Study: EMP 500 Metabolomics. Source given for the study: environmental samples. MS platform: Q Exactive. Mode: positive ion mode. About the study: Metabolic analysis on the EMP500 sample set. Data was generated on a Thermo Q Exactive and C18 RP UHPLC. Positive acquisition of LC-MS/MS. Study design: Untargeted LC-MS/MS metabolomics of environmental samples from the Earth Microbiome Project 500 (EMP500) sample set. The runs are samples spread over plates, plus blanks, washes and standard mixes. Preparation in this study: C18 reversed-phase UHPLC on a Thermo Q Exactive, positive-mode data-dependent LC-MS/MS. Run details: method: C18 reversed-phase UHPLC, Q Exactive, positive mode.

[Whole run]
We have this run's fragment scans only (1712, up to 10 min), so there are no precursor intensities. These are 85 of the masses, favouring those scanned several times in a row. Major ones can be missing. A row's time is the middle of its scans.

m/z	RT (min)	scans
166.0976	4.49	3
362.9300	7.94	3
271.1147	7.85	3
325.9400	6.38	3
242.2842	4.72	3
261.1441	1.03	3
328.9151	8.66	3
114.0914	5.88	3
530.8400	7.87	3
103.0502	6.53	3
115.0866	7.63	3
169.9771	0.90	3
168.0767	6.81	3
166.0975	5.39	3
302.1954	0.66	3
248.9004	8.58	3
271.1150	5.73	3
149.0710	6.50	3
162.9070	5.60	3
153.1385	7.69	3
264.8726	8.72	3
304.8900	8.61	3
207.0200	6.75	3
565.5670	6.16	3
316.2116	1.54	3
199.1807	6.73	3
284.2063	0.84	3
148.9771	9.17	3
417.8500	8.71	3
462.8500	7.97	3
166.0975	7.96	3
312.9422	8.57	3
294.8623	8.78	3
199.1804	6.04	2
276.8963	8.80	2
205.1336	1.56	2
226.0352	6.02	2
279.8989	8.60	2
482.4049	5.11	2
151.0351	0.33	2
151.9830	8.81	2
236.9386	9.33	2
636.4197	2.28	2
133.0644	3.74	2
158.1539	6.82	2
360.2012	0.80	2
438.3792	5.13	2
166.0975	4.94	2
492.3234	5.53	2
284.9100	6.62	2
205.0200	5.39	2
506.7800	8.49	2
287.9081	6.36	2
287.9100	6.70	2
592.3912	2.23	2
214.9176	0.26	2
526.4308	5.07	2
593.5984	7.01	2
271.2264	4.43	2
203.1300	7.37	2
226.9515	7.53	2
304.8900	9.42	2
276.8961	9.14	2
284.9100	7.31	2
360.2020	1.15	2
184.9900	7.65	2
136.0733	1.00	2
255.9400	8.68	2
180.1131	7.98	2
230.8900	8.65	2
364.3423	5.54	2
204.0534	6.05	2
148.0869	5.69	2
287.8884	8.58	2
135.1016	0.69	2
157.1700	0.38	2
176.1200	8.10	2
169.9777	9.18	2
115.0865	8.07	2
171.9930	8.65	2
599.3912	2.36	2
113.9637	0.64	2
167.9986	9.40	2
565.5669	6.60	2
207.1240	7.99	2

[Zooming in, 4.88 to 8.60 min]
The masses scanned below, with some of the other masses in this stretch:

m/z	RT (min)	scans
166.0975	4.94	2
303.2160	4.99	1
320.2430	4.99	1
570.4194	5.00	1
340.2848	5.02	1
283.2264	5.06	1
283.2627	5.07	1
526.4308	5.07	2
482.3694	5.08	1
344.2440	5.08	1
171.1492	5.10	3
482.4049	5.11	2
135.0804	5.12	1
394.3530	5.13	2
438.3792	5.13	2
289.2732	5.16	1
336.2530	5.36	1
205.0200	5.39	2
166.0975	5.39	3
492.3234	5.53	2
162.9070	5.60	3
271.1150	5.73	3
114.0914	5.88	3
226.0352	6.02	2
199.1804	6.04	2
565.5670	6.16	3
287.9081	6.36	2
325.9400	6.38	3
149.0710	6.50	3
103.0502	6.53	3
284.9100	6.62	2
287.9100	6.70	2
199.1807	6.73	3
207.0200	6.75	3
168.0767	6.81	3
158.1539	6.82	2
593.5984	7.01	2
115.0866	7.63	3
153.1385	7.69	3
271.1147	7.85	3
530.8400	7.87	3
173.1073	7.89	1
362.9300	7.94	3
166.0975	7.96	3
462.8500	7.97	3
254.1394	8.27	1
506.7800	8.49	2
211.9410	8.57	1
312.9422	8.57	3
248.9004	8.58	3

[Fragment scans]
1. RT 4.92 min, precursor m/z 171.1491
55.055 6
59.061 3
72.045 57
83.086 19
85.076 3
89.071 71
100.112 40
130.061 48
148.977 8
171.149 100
Likely formula C9H18N2O ([M+H]+, ion C9H19N2O+).
Peak formulas, by exact mass: 55.055 C4H7+ (loss of C5H12N2O); 59.061 C2H7N2+ (loss of C7H12O); 72.045 C3H6NO+ (loss of C6H13N); 83.086 C6H11+ (loss of C3H8N2O); 85.076 C4H9N2+ (loss of C5H10O); 89.071 C3H9N2O+ (loss of C6H10); 100.112 C6H14N+ (loss of C3H5NO); 171.149 precursor

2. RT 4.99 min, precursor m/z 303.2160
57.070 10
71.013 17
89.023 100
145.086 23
Tentatively dibutyl 2-butoxybutanedioate, CCCCOC(=O)CC(OCCCC)C(=O)OCCCC (C16H30O5, [M+H]+).
Peak formulas, by exact mass: 57.070 C4H9+; 71.013 C3H3O2+; 89.023 C3H5O3+; 145.086 C7H13O3+ (loss of C9H18O2)
Chance of each structure for C16H30O5 [M+H]+: dibutyl 2-butoxybutanedioate, CCCCOC(=O)CC(OCCCC)C(=O)OCCCC: 60%; bis(2-methylpropyl) 2-(2-methylpropoxy)butanedioate, CC(C)COC(=O)CC(OCC(C)C)C(=O)OCC(C)C: 9%; other: 31%

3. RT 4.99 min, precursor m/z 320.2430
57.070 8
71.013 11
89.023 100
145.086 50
Elutes with scan 2, and the two masses fit one molecule, C16H30O5, as [M+H]+ there and [M+NH4]+ here. So this ion is probably C16H34NO5+.
Peak formulas, by exact mass: 57.070 C4H9+; 71.013 C3H3O2+; 89.023 C3H5O3+; 145.086 C7H13O3+ (loss of C9H21NO2)

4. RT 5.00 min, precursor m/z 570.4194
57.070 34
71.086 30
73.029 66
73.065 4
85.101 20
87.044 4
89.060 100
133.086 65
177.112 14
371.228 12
Likely formula C28H56O10 ([M+NH4]+, ion C28H60NO10+).
Peak formulas, by exact mass: 57.070 C4H9+; 71.086 C5H11+; 73.029 C3H5O2+; 73.065 C4H9O+; 85.101 C6H13+; 87.044 C4H7O2+; 89.060 C4H9O2+; 133.086 C6H13O3+; 177.112 C8H17O4+; 371.228 C16H35O9+ (loss of C12H25NO)
Chance of each structure for C28H56O10 [M+NH4]+: CCCCCCCCCCCC(=O)OCCOCCOCCOCCOCCOCCOCCOCCO: 25%; other: 75%

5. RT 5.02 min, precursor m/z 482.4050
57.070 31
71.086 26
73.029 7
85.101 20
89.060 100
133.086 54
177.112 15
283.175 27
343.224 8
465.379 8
Likely formula C25H52O7 ([M+NH4]+, ion C25H56NO7+). Likely class: Organooxygen compounds.
Peak formulas, by exact mass: 57.070 C4H9+; 71.086 C5H11+; 73.029 C3H5O2+; 85.101 C6H13+; 283.175 C12H27O7+ (loss of C13H29N); 465.379 C25H53O7+ (loss of NH3)

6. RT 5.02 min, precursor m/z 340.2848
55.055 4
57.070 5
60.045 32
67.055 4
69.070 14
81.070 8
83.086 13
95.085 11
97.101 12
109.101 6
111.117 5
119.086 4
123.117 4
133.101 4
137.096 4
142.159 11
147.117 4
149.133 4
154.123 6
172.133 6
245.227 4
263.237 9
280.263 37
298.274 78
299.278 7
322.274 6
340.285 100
Likely formula C20H37NO3 ([M+H]+, ion C20H38NO3+). Likely class: Fatty Acyls.
Peak formulas, by exact mass: 55.055 C4H7+; 57.070 C4H9+; 60.045 C2H6NO+; 67.055 C5H7+; 69.070 C5H9+; 81.070 C6H9+; 83.086 C6H11+; 95.085 C7H11+; 97.101 C7H13+; 109.101 C8H13+; 111.117 C8H15+; 119.086 C9H11+; 123.117 C9H15+; 133.101 C10H13+; 137.096 C9H13O+; 142.159 C9H20N+ (loss of C11H18O3); 147.117 C11H15+; 149.133 C11H17+ (loss of C9H21NO3); 154.123 C9H16NO+ (loss of C11H22O2); 172.133 C9H18NO2+ (loss of C11H20O); 245.227 C18H29+; 263.237 C18H31O+ (loss of C2H7NO2); 280.263 C18H34NO+ (loss of C2H4O2); 298.274 C18H36NO2+ (loss of C2H2O); 322.274 C20H36NO2+ (loss of H2O); 340.285 precursor

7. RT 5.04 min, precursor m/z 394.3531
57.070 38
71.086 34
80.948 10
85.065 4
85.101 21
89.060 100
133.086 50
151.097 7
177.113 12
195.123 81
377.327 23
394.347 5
Likely formula C21H44O5 ([M+NH4]+, ion C21H48NO5+). Likely class: Organooxygen compounds.
Peak formulas, by exact mass: 57.070 C4H9+; 71.086 C5H11+; 85.065 C5H9O+; 85.101 C6H13+; 151.097 C6H15O4+; 195.123 C8H19O5+ (loss of C13H29N); 377.327 C21H45O5+ (loss of NH3)

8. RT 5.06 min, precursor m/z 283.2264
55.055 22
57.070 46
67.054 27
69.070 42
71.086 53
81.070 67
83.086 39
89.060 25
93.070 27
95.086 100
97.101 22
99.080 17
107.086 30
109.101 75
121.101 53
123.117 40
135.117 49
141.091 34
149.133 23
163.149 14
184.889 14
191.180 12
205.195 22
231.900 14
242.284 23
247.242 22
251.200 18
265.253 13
The ion is C17H31O3+.
Peak formulas, by exact mass: 55.055 C4H7+; 57.070 C4H9+; 67.054 C5H7+; 69.070 C5H9+; 71.086 C5H11+; 81.070 C6H9+; 83.086 C6H11+; 93.070 C7H9+ (loss of C10H22O3); 95.086 C7H11+ (loss of C10H20O3); 97.101 C7H13+ (loss of C10H18O3); 99.080 C6H11O+ (loss of C11H20O2); 107.086 C8H11+ (loss of C9H20O3); 109.101 C8H13+ (loss of C9H18O3); 121.101 C9H13+ (loss of C8H18O3); 123.117 C9H15+ (loss of C8H16O3); 135.117 C10H15+ (loss of C7H16O3); 141.091 C8H13O2+ (loss of C9H18O); 149.133 C11H17+ (loss of C6H14O3); 163.149 C12H19+ (loss of C5H12O3); 191.180 C14H23+ (loss of C3H8O3); 205.195 C15H25+ (loss of C2H6O3); 251.200 C16H27O2+ (loss of CH4O)

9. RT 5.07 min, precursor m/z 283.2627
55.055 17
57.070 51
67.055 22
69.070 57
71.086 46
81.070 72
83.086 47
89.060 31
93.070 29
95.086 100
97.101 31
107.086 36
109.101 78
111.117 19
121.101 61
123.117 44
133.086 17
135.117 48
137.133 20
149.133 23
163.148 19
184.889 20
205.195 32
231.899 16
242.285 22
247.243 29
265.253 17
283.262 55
The ion is C18H35O2+.
Peak formulas, by exact mass: 55.055 C4H7+; 57.070 C4H9+; 67.055 C5H7+; 69.070 C5H9+; 71.086 C5H11+; 81.070 C6H9+; 83.086 C6H11+; 93.070 C7H9+; 95.086 C7H11+ (loss of C11H24O2); 97.101 C7H13+ (loss of C11H22O2); 107.086 C8H11+; 109.101 C8H13+ (loss of C10H22O2); 111.117 C8H15+ (loss of C10H20O2); 121.101 C9H13+; 123.117 C9H15+ (loss of C9H20O2); 135.117 C10H15+; 137.133 C10H17+ (loss of C8H18O2); 149.133 C11H17+; 205.195 C15H25+; 247.243 C18H31+ (loss of 2 H2O); 265.253 C18H33O+ (loss of H2O); 283.262 precursor

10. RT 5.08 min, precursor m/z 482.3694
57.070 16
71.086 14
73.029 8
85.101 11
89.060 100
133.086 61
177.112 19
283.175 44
Likely formula C24H48O8 ([M+NH4]+, ion C24H52NO8+). Likely class: Carboxylic acids and derivatives.
Peak formulas, by exact mass: 57.070 C4H9+; 71.086 C5H11+; 73.029 C3H5O2+; 85.101 C6H13+; 89.060 C4H9O2+; 133.086 C6H13O3+; 177.112 C8H17O4+; 283.175 C12H27O7+ (loss of C12H25NO)
Chance of each structure for C24H48O8 [M+NH4]+: CCCCCCCCCCCOCCOCCOCCOCCOCCOCCOC=O (in silico): 6%; CCCCCCCCCCCC(=O)OCCOCCOCCOCCOCCOCCO: 4%; other: 90%

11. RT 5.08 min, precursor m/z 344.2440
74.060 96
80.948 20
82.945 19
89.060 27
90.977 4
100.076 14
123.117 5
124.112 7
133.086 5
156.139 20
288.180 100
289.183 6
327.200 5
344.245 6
Likely formula C18H33NO5 ([M+H]+, ion C18H34NO5+).
Peak formulas, by exact mass: 74.060 C3H8NO+; 100.076 C5H10NO+; 123.117 C9H15+; 124.112 C8H14N+; 156.139 C9H18NO+ (loss of C9H16O4); 288.180 C14H26NO5+ (loss of C4H8); 344.245 precursor

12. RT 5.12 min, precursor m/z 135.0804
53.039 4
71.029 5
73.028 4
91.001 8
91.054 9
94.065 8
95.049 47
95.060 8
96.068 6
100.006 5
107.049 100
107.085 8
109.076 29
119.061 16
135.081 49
The ion is C9H11O+.
Peak formulas, by exact mass: 53.039 C4H5+ (loss of C5H6O); 91.054 C7H7+ (loss of C2H4O); 95.049 C6H7O+ (loss of C3H4); 107.049 C7H7O+ (loss of C2H4); 107.085 C8H11+ (loss of CO); 135.081 precursor

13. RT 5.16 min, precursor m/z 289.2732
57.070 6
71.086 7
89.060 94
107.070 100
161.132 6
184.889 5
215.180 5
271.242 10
Likely formula C17H36O3 ([M+H]+, ion C17H37O3+).
Peak formulas, by exact mass: 57.070 C4H9+; 71.086 C5H11+; 107.070 C4H11O3+ (loss of C13H26)
Chance of each structure for C17H36O3 [M+H]+: 2-(2-tridecoxyethoxy)ethanol, CCCCCCCCCCCCCOCCOCCO: 41%; 2-[2-(11-methyldodecoxy)ethoxy]ethanol, CC(C)CCCCCCCCCCOCCOCCO: 4%; other: 55%

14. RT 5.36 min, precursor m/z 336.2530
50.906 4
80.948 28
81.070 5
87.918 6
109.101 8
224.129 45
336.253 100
The ion is C20H34NO3+. A better scan would help confirm this.
Peak formulas, by exact mass: 81.070 C6H9+; 109.101 C8H13+; 224.129 C12H18NO3+ (loss of C8H16); 336.253 precursor

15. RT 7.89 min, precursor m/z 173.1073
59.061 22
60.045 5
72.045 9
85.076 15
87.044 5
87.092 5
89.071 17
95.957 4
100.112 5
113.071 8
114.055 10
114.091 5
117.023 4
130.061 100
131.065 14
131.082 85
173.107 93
By mass alone: 59.061 C2H7N2+.

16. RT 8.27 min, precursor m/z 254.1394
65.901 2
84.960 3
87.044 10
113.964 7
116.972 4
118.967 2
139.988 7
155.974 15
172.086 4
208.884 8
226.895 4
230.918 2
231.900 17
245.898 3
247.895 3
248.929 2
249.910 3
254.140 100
By mass alone: 172.086 C10H10N3+, 87.044 C4H7O2+.

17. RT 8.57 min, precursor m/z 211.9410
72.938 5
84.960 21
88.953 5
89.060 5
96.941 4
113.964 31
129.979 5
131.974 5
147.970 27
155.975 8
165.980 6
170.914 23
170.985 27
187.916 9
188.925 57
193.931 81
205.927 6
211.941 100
Reads as inorganic or metal-containing ion.

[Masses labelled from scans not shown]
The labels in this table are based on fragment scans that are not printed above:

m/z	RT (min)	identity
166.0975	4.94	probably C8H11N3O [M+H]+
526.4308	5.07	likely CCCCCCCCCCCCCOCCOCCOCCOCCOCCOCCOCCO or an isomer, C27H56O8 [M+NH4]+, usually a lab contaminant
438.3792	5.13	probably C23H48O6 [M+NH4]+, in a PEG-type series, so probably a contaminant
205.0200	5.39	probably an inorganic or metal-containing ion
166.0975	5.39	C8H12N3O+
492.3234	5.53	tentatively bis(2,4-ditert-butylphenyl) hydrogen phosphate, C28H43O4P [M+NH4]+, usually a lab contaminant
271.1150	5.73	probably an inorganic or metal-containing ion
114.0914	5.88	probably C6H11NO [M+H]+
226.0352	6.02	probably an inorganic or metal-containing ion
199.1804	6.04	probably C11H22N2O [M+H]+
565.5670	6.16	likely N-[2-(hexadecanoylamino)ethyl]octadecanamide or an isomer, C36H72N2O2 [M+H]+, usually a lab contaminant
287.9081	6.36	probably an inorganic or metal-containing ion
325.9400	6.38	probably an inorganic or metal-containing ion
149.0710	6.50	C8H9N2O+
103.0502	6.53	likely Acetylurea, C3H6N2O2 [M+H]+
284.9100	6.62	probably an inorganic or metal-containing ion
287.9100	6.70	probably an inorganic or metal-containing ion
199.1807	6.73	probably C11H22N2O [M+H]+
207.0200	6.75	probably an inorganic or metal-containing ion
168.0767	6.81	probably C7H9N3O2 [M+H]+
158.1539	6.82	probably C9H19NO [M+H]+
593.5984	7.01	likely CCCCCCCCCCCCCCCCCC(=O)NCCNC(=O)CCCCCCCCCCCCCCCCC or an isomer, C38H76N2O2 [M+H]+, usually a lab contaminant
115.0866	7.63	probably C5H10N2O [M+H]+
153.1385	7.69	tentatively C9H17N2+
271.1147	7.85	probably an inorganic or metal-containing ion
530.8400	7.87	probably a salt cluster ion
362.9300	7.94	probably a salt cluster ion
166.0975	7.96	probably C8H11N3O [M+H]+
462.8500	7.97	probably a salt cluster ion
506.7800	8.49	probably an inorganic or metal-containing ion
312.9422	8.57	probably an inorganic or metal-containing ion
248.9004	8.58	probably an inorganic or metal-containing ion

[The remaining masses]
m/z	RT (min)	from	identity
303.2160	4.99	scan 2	tentatively dibutyl 2-butoxybutanedioate, C16H30O5 [M+H]+, usually a lab contaminant
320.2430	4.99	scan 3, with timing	probably [M+NH4]+ of the molecule that gives 303.2160 (tentatively dibutyl 2-butoxybutanedioate), usually a lab contaminant
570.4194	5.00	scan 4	probably C28H56O10 [M+NH4]+
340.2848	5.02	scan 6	probably C20H37NO3 [M+H]+
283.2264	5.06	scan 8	C17H31O3+
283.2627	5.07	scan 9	C18H35O2+
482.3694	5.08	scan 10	probably C24H48O8 [M+NH4]+
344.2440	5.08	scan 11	probably C18H33NO5 [M+H]+
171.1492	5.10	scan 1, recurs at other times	probably C9H18N2O [M+H]+ (perhaps background, or a peak's tail)
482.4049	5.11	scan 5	probably C25H52O7 [M+NH4]+, in a PEG-type series, so probably a contaminant
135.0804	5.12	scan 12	C9H11O+
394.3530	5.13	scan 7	probably C21H44O5 [M+NH4]+, in a PEG-type series, so probably a contaminant
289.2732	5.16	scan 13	probably C17H36O3 [M+H]+
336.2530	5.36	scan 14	probably C20H34NO3+
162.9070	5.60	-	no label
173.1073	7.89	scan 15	no label
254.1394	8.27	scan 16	no label
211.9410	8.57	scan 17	probably an inorganic or metal-containing ion

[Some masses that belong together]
- At 4.99 min, 2 masses probably come from one molecule, tentatively dibutyl 2-butoxybutanedioate (C16H30O5), usually a lab contaminant: 303.2160 [M+H]+ and 320.2430 [M+NH4]+.